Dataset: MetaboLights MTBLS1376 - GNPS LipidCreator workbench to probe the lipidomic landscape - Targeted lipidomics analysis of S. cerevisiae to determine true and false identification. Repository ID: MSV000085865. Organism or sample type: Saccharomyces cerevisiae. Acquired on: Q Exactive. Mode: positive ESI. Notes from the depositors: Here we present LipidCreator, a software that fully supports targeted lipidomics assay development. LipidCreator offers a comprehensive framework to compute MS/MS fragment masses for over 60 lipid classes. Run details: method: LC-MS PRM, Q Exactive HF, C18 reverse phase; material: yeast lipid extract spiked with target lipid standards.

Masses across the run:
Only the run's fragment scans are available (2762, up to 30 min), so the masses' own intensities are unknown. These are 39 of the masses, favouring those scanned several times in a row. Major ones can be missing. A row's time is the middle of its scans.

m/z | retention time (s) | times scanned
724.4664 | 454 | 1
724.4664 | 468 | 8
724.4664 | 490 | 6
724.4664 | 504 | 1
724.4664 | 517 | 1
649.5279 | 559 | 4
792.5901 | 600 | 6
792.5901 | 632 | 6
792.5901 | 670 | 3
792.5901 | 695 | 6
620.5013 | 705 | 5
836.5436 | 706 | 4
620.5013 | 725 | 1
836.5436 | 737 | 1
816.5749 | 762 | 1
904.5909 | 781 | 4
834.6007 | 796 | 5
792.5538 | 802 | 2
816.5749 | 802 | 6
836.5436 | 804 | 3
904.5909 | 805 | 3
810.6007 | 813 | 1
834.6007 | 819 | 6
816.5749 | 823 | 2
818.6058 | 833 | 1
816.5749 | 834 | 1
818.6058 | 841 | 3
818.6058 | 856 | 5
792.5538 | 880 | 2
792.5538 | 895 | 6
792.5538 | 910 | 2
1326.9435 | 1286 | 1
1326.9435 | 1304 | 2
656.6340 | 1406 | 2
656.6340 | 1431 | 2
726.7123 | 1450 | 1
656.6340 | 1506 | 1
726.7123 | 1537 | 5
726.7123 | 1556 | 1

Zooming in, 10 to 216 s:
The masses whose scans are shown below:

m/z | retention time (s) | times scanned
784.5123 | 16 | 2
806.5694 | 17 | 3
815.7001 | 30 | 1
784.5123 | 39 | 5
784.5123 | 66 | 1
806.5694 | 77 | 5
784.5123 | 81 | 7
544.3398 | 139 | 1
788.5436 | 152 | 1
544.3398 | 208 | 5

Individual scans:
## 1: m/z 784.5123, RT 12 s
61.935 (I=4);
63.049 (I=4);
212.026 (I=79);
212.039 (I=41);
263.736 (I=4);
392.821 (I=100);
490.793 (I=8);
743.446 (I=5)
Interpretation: Best ion formula, uncertain: C42H75NO10P+.

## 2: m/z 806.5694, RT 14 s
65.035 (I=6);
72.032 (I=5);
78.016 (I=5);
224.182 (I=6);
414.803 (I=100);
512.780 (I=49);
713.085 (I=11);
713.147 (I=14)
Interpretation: Best ion formula, uncertain: C46H81NO8P+. Much of the strong signal is not assigned to this ion.

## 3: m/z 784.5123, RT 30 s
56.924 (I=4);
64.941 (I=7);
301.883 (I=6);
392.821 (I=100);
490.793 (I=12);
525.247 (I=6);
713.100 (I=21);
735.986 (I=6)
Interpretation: Best ion formula, uncertain: C42H75NO10P+. Much of the strong signal is not assigned to this ion.

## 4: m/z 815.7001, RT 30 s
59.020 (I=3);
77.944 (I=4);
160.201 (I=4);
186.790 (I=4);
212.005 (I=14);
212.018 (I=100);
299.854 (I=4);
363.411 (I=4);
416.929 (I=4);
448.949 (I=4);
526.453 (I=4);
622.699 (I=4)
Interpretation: Best ion formula, uncertain: C47H96N2O6P+.

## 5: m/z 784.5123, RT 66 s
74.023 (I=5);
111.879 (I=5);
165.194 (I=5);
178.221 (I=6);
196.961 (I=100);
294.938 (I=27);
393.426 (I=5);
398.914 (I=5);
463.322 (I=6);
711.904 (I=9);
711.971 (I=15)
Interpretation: Best ion formula, uncertain: C42H75NO10P+. Much of the strong signal is not assigned to this ion.

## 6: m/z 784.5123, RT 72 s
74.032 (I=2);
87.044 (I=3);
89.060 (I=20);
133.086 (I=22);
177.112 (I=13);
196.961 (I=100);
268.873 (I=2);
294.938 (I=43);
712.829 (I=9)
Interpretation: Low-mass fragments fit 133.086 C6H13O3+, 89.060 C4H9O2+. Often a marker: 133.086 (polyethylene glycol unit), 89.060 (polyethylene glycol unit); isomers are possible. Formula: undetermined. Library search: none.

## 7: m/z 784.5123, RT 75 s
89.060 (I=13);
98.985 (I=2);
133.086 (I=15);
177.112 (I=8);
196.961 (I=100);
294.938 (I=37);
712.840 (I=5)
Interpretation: Low-mass fragments fit 133.086 C6H13O3+, 89.060 C4H9O2+. Formula: undetermined. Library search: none.

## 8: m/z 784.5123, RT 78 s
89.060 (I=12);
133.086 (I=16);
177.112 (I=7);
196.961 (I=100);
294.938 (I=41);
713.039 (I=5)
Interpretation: Low-mass fragments fit 133.086 C6H13O3+, 89.060 C4H9O2+. Often a marker: 133.086 (polyethylene glycol unit); isomers are possible. Formula: undetermined. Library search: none.

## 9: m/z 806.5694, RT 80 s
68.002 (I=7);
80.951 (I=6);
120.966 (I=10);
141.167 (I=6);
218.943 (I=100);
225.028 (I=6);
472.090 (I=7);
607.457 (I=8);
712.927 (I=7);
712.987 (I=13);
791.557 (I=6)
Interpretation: Best ion formula, uncertain: C46H81NO8P+. Much of the strong signal is not assigned to this ion.

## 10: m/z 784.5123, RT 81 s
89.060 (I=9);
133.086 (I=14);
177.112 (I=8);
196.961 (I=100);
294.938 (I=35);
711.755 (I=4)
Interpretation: Low-mass fragments fit 133.086 C6H13O3+, 89.060 C4H9O2+. Formula: undetermined. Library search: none.

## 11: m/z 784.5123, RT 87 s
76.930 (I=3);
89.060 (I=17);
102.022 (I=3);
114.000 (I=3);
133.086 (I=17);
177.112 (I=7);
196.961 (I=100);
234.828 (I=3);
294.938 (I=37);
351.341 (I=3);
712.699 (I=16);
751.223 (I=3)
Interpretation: Low-mass fragments fit 133.086 C6H13O3+, 89.060 C4H9O2+. Often a marker: 133.086 (polyethylene glycol unit), 89.060 (polyethylene glycol unit); isomers are possible. Formula: undetermined. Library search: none.

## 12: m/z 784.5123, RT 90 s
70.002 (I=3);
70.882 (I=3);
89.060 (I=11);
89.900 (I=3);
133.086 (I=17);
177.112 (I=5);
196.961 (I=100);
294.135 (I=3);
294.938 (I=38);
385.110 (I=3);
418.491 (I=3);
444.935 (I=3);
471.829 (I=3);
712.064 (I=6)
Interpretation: Low-mass fragments fit 133.086 C6H13O3+, 89.060 C4H9O2+. Often a marker: 133.086 (polyethylene glycol unit); isomers are possible. Formula: undetermined. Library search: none.

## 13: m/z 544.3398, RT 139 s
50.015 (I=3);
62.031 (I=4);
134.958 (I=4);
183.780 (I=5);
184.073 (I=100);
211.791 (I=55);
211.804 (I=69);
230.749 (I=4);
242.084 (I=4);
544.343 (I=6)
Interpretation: Ion formula C28H51NO7P+; adduct and structure open. Much of the strong signal is not assigned to this ion.

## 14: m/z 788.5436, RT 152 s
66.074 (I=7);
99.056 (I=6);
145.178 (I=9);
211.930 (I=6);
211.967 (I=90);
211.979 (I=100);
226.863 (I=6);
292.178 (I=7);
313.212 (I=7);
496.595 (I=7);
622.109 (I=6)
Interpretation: Best ion formula, uncertain: C42H79NO10P+.

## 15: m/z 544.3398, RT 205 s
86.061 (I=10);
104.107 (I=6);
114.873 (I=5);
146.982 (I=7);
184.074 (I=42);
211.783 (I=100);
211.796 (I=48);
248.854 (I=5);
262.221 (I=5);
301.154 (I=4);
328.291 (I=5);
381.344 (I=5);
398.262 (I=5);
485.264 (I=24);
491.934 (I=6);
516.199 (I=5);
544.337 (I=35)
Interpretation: Best ion formula, uncertain: C28H51NO7P+. A better scan would help confirm this. Much of the strong signal is not assigned to this ion.

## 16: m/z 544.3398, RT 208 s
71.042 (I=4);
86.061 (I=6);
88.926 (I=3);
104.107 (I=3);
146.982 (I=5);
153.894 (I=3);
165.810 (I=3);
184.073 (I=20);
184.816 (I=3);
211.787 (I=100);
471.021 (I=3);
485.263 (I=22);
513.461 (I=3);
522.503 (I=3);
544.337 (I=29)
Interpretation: Best ion formula, uncertain: C28H51NO7P+. A better scan would help confirm this. Much of the strong signal is not assigned to this ion.

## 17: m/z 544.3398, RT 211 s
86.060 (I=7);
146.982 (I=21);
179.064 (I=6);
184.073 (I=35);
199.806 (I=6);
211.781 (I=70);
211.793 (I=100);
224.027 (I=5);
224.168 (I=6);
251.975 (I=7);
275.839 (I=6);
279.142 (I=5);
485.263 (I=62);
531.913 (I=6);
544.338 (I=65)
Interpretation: Best ion formula, uncertain: C28H51NO7P+. A better scan would help confirm this. Much of the strong signal is not assigned to this ion.

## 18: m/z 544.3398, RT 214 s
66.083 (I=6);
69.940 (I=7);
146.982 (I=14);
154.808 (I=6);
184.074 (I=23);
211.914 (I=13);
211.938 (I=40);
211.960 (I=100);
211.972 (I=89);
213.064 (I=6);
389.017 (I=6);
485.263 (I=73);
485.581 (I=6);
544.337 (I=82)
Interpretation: Best ion formula, uncertain: C28H51NO7P+. A better scan would help confirm this. Much of the strong signal is not assigned to this ion.

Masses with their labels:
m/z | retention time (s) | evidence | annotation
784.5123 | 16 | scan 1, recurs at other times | tentatively C42H75NO10P+ (perhaps background, or a peak's tail)
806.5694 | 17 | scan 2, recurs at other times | tentatively C46H81NO8P+ (the spectrum may be mixed) (perhaps background, or a peak's tail)
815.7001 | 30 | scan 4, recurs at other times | tentatively C47H96N2O6P+ (perhaps background, or a peak's tail)
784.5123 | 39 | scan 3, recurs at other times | tentatively C42H75NO10P+ (the spectrum may be mixed) (perhaps background, or a peak's tail)
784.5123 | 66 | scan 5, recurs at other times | tentatively C42H75NO10P+ (the spectrum may be mixed) (perhaps background, or a peak's tail)
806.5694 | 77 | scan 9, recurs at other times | tentatively C46H81NO8P+ (the spectrum may be mixed) (perhaps background, or a peak's tail)
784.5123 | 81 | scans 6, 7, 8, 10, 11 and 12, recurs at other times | unknown (perhaps background, or a peak's tail)
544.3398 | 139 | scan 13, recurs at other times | probably C28H51NO7P+ (the spectrum may be mixed) (perhaps background, or a peak's tail)
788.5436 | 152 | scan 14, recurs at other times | tentatively C42H79NO10P+ (perhaps background, or a peak's tail)
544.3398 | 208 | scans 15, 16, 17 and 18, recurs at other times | tentatively C28H51NO7P+ (the spectrum may be mixed) (perhaps background, or a peak's tail)